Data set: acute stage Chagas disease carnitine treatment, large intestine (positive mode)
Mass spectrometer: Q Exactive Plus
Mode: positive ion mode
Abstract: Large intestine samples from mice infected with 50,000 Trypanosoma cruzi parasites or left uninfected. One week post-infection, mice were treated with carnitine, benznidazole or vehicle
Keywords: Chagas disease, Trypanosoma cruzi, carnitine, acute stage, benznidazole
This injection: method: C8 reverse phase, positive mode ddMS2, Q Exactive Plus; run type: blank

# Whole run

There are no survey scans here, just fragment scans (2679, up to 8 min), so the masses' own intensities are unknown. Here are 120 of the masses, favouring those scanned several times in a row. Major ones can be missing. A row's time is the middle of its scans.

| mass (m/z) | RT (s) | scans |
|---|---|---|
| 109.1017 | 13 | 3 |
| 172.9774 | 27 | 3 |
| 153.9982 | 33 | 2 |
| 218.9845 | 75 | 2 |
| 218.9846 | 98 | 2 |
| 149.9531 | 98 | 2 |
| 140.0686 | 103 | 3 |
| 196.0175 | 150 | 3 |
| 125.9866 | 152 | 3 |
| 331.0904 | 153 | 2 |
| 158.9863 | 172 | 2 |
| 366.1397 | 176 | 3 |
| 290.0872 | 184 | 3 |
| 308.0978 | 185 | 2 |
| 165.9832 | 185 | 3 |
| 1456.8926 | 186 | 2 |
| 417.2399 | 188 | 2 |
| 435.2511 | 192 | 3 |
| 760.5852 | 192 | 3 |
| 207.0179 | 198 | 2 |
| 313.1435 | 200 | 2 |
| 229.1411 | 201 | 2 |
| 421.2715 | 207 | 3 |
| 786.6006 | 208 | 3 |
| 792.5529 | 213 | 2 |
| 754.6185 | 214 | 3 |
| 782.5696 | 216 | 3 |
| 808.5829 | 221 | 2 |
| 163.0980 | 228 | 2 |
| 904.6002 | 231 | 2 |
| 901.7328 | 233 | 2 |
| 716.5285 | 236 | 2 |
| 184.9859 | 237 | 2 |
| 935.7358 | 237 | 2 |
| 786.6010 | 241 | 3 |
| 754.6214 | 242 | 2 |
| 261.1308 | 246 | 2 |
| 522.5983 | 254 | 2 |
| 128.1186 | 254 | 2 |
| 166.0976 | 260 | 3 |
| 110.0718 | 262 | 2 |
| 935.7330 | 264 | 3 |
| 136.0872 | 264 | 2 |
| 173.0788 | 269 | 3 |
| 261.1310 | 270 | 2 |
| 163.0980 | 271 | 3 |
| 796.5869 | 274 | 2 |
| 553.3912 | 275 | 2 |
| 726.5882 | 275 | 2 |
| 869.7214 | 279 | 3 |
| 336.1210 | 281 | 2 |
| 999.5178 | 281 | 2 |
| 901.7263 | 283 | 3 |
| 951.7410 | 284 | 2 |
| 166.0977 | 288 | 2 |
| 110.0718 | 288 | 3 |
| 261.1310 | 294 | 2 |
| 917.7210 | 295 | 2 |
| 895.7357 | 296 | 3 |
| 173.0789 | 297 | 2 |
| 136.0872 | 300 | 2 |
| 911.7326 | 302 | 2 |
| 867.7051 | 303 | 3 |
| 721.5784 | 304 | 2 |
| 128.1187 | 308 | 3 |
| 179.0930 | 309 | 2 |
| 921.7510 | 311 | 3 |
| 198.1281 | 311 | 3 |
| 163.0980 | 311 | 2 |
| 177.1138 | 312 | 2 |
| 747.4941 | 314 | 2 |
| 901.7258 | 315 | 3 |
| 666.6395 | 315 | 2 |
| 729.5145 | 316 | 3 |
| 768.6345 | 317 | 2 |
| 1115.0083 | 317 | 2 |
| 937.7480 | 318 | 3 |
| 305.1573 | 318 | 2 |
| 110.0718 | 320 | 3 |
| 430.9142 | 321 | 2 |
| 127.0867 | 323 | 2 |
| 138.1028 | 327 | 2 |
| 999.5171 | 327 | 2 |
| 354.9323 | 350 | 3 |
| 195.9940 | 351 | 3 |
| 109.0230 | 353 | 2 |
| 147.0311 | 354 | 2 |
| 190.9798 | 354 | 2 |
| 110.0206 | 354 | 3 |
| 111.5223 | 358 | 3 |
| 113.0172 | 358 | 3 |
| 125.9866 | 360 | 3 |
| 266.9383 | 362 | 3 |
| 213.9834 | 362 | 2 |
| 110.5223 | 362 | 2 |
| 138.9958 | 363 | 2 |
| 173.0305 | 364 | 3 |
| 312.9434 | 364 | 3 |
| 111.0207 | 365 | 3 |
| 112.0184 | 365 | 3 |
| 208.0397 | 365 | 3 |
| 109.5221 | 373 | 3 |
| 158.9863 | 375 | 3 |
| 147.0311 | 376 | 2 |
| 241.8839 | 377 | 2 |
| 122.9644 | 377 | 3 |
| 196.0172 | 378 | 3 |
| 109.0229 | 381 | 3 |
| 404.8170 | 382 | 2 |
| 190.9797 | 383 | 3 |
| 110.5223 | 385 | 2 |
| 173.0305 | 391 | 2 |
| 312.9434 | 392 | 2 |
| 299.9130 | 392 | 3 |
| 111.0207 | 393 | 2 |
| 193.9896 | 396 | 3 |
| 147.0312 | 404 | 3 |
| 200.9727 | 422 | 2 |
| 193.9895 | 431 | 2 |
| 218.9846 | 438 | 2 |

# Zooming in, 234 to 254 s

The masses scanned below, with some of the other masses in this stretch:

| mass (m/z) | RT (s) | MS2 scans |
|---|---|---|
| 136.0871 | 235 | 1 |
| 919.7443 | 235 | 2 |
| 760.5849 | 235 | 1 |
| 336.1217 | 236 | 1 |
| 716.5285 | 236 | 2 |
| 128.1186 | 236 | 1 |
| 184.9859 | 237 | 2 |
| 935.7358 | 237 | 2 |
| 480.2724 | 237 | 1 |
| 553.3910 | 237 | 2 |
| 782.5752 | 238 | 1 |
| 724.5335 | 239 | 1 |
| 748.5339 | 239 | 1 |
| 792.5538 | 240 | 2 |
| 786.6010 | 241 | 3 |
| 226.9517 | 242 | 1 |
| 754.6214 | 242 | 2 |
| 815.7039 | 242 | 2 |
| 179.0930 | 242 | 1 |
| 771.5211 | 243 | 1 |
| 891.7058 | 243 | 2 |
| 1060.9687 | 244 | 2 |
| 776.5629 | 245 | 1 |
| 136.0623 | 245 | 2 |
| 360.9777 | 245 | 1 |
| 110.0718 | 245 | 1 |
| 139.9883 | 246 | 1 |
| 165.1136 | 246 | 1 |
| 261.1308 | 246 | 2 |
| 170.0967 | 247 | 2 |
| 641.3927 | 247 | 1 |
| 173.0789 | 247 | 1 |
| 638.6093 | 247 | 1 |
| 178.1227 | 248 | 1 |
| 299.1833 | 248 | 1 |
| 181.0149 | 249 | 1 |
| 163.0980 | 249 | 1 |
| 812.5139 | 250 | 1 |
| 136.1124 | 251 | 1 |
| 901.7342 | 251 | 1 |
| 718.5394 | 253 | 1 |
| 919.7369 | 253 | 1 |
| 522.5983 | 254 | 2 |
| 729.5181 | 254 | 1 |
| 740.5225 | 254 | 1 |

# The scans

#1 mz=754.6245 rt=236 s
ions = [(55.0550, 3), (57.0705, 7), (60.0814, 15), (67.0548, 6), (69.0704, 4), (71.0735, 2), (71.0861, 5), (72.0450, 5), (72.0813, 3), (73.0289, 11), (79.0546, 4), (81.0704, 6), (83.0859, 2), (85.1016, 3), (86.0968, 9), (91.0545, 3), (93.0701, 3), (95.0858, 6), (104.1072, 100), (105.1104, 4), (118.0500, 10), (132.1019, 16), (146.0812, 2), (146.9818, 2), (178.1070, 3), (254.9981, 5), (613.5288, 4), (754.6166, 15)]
Best ion formula, uncertain: C44H84NO8+.
Assigned peaks:
- 754.6166: C44H84NO8+ precursor
- 132.1019: C6H14NO2+
- 118.0500: C4H8NO3+
- 104.1072: C5H14NO+
- 95.0858: C7H11+
- 86.0968: C5H12N+
- 81.0704: C6H9+
- 73.0289: C3H5O2+
- 72.0450: C3H6NO+
- 71.0861: C5H11+
- 67.0548: C5H7+
- 60.0814: C3H10N+
- 57.0705: C4H9+

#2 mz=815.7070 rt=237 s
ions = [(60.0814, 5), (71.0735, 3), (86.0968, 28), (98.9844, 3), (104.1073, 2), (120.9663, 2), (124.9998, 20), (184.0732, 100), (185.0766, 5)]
Fragments with one fitting formula: 86.0968 C5H12N+, 60.0814 C3H10N+.

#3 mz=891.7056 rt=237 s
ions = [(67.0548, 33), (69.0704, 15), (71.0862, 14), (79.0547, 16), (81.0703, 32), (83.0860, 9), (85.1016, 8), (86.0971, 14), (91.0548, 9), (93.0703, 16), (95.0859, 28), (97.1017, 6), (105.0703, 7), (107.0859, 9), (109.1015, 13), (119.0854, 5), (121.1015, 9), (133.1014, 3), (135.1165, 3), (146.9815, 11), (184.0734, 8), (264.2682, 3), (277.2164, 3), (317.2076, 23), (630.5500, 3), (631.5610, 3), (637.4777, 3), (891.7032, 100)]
Fragments with one fitting formula: 135.1165 C10H15+, 133.1014 C10H13+, 121.1015 C9H13+, 119.0854 C9H11+, 109.1015 C8H13+, 107.0859 C8H11+, 105.0703 C8H9+, 97.1017 C7H13+, 95.0859 C7H11+, 93.0703 C7H9+, 91.0548 C7H7+, 86.0971 C5H12N+, 85.1016 C6H13+, 83.0860 C6H11+, 81.0703 C6H9+, 79.0547 C6H7+, 71.0862 C5H11+, 69.0704 C5H9+, 67.0548 C5H7+. Commonly read as 91.0548 (benzyl or tropylium), though other structures fit.

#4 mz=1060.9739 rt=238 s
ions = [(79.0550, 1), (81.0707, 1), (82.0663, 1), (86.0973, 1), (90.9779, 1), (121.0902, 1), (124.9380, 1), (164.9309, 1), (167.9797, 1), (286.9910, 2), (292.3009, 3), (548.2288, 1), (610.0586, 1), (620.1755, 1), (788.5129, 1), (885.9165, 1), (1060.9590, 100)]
Fragments with one fitting formula: 86.0973 C5H12N+, 81.0707 C6H9+, 79.0550 C6H7+. Commonly read as 86.0973 (leucine or isoleucine immonium), though other structures fit.

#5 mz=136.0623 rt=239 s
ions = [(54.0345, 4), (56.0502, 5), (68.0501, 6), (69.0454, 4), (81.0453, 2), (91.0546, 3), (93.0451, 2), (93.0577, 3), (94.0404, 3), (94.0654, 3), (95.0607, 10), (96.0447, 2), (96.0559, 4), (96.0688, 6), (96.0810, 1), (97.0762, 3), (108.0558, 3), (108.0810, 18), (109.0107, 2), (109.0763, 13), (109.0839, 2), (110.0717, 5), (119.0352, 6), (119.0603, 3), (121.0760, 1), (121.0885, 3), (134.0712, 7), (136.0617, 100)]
Composition C5H6N5+; not identified further.

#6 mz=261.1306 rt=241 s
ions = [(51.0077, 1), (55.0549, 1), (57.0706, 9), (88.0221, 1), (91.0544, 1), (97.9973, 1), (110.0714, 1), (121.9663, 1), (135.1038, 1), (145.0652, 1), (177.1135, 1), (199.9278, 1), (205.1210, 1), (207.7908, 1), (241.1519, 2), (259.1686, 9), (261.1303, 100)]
Fragments with one fitting formula: 110.0714 C5H8N3+, 91.0544 C7H7+, 57.0706 C4H9+, 55.0549 C4H7+. Commonly read as 110.0714 (histidine immonium), 91.0544 (benzyl or tropylium), though other structures fit.

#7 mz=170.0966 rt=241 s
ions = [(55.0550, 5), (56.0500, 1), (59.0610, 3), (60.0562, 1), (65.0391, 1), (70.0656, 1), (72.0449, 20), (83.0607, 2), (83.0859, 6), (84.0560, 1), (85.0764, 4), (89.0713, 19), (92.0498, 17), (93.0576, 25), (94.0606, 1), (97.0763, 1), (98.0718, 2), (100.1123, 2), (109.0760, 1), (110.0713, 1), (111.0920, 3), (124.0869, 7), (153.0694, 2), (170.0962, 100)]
Composition C12H12N+; not identified further.

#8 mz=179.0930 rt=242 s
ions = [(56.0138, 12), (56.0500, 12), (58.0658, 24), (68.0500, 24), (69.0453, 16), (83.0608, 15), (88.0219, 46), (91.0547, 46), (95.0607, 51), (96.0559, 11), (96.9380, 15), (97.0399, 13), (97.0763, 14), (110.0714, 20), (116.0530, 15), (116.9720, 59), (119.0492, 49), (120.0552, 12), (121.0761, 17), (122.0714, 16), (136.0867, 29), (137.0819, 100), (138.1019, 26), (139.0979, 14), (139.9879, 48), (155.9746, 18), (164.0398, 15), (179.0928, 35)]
Best ion formula, uncertain: C8H11N4O+.
Assigned peaks:
- 179.0928: C8H11N4O+ precursor
- 137.0819: C6H9N4+
- 136.0867: C7H10N3+
- 122.0714: C6H8N3+
- 121.0761: C7H9N2+
- 110.0714: C5H8N3+
- 97.0763: C5H9N2+
- 97.0399: C4H5N2O+
- 96.0559: C4H6N3+
- 95.0607: C5H7N2+
- 83.0608: C4H7N2+
- 69.0453: C3H5N2+
- 68.0500: C4H6N+
- 58.0658: C3H8N+
- 56.0500: C3H6N+
- 56.0138: C2H2NO+

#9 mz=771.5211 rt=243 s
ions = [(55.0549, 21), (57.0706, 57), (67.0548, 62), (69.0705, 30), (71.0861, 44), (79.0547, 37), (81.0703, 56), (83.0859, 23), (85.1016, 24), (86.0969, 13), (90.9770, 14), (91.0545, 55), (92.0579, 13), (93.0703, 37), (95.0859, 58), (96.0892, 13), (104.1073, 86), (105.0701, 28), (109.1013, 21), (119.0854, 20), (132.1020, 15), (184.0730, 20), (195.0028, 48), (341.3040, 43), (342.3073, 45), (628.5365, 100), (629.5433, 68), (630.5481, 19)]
Fragments with one fitting formula: 132.1020 C6H14NO2+, 119.0854 C9H11+, 109.1013 C8H13+, 105.0701 C8H9+, 104.1073 C5H14NO+, 95.0859 C7H11+, 93.0703 C7H9+, 91.0545 C7H7+, 86.0969 C5H12N+, 85.1016 C6H13+, 83.0859 C6H11+, 81.0703 C6H9+, 79.0547 C6H7+, 71.0861 C5H11+, 69.0705 C5H9+, 67.0548 C5H7+, 57.0706 C4H9+, 55.0549 C4H7+. Commonly read as 104.1073 (choline), 91.0545 (benzyl or tropylium), though other structures fit.

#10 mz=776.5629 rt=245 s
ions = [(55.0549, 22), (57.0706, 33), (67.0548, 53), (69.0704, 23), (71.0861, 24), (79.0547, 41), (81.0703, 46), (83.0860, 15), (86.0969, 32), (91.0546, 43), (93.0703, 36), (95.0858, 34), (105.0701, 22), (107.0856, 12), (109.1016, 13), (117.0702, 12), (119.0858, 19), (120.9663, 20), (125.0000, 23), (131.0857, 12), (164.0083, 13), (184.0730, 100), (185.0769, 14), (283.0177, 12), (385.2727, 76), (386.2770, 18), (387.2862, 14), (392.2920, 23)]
Best ion formula, uncertain: C45H79NO7P+.
Assigned peaks:
- 392.2920: C20H43NO4P+
- 385.2727: C18H42O6P+
- 184.0730: C5H15NO4P+
- 131.0857: C10H11+
- 125.0000: C2H6O4P+
- 119.0858: C9H11+
- 117.0702: C9H9+
- 109.1016: C8H13+
- 107.0856: C8H11+
- 105.0701: C8H9+
- 95.0858: C7H11+
- 93.0703: C7H9+
- 91.0546: C7H7+
- 86.0969: C5H12N+
- 83.0860: C6H11+
- 81.0703: C6H9+
- 79.0547: C6H7+
- 71.0861: C5H11+
- 69.0704: C5H9+
- 67.0548: C5H7+
- 57.0706: C4H9+
- 55.0549: C4H7+

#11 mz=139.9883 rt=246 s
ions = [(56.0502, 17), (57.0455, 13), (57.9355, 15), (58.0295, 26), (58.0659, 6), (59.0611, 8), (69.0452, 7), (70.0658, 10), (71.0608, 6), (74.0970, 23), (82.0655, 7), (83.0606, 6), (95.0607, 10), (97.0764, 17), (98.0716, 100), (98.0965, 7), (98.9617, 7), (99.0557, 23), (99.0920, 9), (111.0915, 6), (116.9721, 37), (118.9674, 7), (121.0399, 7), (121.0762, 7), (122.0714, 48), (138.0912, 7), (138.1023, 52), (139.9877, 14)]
No annotation.

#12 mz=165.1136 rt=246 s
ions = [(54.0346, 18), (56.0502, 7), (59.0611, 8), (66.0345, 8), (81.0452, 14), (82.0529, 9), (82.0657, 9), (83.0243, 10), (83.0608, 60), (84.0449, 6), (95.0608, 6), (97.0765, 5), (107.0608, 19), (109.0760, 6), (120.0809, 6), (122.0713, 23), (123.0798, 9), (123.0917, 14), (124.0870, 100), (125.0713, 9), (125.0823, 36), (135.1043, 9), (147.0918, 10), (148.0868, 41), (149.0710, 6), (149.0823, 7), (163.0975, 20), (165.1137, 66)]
Composition C8H13N4+; not identified further.
Assigned peaks:
- 165.1137: C8H13N4+ precursor
- 149.0823: C7H9N4+
- 148.0868: C8H10N3+
- 125.0823: C5H9N4+
- 124.0870: C6H10N3+
- 123.0917: C7H11N2+
- 122.0713: C6H8N3+
- 109.0760: C6H9N2+
- 107.0608: C6H7N2+
- 97.0765: C5H9N2+
- 95.0608: C5H7N2+
- 83.0608: C4H7N2+
- 82.0657: C5H8N+
- 81.0452: C4H5N2+
- 66.0345: C4H4N+
- 59.0611: C2H7N2+
- 56.0502: C3H6N+
- 54.0346: C3H4N+

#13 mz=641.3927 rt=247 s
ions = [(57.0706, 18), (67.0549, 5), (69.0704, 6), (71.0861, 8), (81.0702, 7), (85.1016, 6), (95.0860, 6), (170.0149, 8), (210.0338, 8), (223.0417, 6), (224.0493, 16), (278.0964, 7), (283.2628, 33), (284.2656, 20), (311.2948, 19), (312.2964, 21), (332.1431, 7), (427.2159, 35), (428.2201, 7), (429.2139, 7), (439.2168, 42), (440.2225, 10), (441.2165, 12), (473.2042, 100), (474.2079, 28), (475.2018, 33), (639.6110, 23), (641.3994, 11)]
Fragments with one fitting formula: 95.0860 C7H11+, 85.1016 C6H13+, 81.0702 C6H9+, 71.0861 C5H11+, 69.0704 C5H9+, 67.0549 C5H7+, 57.0706 C4H9+.

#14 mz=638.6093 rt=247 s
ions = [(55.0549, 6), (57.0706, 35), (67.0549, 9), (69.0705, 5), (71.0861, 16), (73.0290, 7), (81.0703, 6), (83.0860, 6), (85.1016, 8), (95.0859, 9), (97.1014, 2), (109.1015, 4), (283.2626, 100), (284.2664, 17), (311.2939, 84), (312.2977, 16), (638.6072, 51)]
Composition C40H80NO4+; not identified further.
Assigned peaks:
- 638.6072: C40H80NO4+ precursor
- 311.2939: C20H39O2+
- 283.2626: C18H35O2+
- 109.1015: C8H13+
- 95.0859: C7H11+
- 85.1016: C6H13+
- 83.0860: C6H11+
- 81.0703: C6H9+
- 73.0290: C3H5O2+
- 71.0861: C5H11+
- 69.0705: C5H9+
- 67.0549: C5H7+
- 57.0706: C4H9+
- 55.0549: C4H7+

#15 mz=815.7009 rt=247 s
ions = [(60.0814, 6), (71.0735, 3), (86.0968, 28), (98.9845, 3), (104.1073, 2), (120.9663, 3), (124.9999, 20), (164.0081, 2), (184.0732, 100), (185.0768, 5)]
[M+H]+ of SM 42:1;O2, C47H95N2O6P (rule-based lipid annotation). Sum composition; the individual chains are not resolved.
Assigned peaks:
- 184.0732: C5H15NO4P+
- 124.9999: C2H6O4P+
- 86.0968: C5H12N+
- 60.0814: C3H10N+

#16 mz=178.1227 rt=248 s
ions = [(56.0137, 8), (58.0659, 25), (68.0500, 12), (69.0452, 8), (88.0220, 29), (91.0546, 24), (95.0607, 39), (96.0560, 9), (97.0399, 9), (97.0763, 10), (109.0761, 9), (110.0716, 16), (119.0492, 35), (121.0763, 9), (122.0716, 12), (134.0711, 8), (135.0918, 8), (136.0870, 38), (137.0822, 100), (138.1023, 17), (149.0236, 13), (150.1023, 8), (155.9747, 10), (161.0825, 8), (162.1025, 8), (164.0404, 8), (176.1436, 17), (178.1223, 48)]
Composition C11H16NO+; not identified further.

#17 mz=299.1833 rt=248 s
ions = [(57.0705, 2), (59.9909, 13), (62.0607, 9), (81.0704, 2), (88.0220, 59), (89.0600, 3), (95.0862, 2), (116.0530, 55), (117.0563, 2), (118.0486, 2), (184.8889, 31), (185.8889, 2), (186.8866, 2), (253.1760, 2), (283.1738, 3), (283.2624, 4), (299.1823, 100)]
Fragments with one fitting formula: 89.0600 C4H9O2+, 62.0607 C2H8NO+.

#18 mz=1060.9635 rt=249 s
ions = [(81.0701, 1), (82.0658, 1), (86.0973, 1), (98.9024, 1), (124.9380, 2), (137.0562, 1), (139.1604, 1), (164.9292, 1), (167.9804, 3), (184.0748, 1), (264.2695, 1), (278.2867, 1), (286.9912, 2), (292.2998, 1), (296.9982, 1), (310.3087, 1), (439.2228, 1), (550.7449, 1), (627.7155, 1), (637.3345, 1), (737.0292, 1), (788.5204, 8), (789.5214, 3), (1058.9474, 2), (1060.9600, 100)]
Fragments with one fitting formula: 86.0973 C5H12N+, 82.0658 C5H8N+, 81.0701 C6H9+.

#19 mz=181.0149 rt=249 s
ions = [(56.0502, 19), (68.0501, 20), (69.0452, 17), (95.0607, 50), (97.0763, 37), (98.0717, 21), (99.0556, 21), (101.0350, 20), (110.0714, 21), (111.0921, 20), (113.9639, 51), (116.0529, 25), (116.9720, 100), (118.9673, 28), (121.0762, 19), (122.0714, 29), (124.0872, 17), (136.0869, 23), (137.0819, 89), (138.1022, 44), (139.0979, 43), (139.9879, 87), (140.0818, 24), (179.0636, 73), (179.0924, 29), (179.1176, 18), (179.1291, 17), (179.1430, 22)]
Reads as inorganic or metal-containing ion. This scan alone may not settle the call.

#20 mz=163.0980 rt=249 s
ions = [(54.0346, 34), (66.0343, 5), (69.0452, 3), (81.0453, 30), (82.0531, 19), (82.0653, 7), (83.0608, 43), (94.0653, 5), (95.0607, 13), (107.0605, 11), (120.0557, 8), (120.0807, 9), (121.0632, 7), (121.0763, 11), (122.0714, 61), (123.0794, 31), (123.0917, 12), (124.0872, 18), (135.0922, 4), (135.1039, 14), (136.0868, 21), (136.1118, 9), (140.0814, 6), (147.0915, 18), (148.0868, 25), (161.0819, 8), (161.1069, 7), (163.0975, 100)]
Composition C8H11N4+; not identified further.
Assigned peaks:
- 163.0975: C8H11N4+ precursor
- 136.0868: C7H10N3+
- 124.0872: C6H10N3+
- 123.0917: C7H11N2+
- 123.0794: C6H9N3+•
- 122.0714: C6H8N3+
- 121.0763: C7H9N2+
- 121.0632: C6H7N3+•
- 120.0557: C6H6N3+
- 107.0605: C6H7N2+
- 95.0607: C5H7N2+
- 94.0653: C6H8N+
- 83.0608: C4H7N2+
- 82.0653: C5H8N+
- 81.0453: C4H5N2+
- 69.0452: C3H5N2+
- 66.0343: C4H4N+
- 54.0346: C3H4N+

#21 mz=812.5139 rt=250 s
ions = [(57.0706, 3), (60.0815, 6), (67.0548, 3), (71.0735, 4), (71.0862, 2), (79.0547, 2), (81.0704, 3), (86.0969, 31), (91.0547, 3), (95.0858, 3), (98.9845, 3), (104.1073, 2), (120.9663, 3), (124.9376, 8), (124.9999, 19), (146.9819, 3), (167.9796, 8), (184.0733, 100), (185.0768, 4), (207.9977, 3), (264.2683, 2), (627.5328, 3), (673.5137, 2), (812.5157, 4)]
Fragments with one fitting formula: 86.0969 C5H12N+, 60.0815 C3H10N+.

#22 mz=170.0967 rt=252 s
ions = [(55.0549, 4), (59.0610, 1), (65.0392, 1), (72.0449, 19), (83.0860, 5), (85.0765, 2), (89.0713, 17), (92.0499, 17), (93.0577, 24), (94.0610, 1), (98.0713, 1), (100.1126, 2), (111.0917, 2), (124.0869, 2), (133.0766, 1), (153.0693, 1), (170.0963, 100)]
Composition C12H12N+; not identified further.
Assigned peaks:
- 170.0963: C12H12N+ precursor
- 153.0693: C12H9+
- 93.0577: C6H7N+•
- 92.0499: C6H6N+
- 65.0392: C5H5+
- 55.0549: C4H7+

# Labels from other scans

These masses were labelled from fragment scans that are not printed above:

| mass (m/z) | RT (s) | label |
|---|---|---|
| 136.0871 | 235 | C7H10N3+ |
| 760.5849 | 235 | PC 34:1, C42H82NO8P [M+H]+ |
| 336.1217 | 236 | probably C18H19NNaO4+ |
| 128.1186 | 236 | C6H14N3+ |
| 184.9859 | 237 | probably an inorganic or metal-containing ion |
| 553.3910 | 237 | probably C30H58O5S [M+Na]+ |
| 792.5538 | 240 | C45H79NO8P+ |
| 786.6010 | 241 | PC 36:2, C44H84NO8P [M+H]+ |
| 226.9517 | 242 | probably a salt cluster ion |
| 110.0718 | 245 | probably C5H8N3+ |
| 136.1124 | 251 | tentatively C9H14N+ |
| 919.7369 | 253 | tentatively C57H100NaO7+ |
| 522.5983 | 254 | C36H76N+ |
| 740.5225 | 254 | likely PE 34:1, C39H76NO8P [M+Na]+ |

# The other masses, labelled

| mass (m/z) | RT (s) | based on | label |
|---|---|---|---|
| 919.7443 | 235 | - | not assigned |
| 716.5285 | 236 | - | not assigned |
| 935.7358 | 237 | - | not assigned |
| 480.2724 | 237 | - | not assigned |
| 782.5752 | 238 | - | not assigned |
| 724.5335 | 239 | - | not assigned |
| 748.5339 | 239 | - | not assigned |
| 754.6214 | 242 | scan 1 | tentatively C44H84NO8+ |
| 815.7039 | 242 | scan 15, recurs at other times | SM 42:1;O2, C47H95N2O6P [M+H]+ (perhaps background, or a peak's tail) |
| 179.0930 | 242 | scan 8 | tentatively C8H11N4O+ |
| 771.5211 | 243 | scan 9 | not assigned |
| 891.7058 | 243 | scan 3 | not assigned |
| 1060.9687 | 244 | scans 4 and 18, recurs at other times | not assigned (perhaps background, or a peak's tail) |
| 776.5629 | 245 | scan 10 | tentatively C45H79NO7P+ |
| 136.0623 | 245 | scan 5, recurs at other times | probably C5H6N5+ (perhaps background, or a peak's tail) |
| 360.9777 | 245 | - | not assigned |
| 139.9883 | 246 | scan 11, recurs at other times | not assigned (perhaps background, or a peak's tail) |
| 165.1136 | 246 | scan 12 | C8H13N4+ |
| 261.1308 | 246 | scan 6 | not assigned |
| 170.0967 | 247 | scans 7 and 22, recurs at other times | probably C12H12N+ (perhaps background, or a peak's tail) |
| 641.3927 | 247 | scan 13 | not assigned |
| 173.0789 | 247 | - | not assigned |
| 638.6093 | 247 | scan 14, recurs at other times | C40H80NO4+ (perhaps background, or a peak's tail) |
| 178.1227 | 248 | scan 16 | probably C11H16NO+ |
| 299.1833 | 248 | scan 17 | not assigned |
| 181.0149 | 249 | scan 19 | probably an inorganic or metal-containing ion |
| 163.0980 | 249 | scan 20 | C8H11N4+ |
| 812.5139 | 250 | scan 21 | not assigned |
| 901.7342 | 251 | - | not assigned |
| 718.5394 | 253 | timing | probably [M+H]+ of the molecule that gives 740.5225 (likely PE 34:1) |
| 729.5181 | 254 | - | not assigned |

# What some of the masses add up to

- At 254 s, 2 masses probably come from one molecule, likely PE 34:1 (C39H76NO8P): 740.5225 [M+Na]+ and 718.5394 [M+H]+.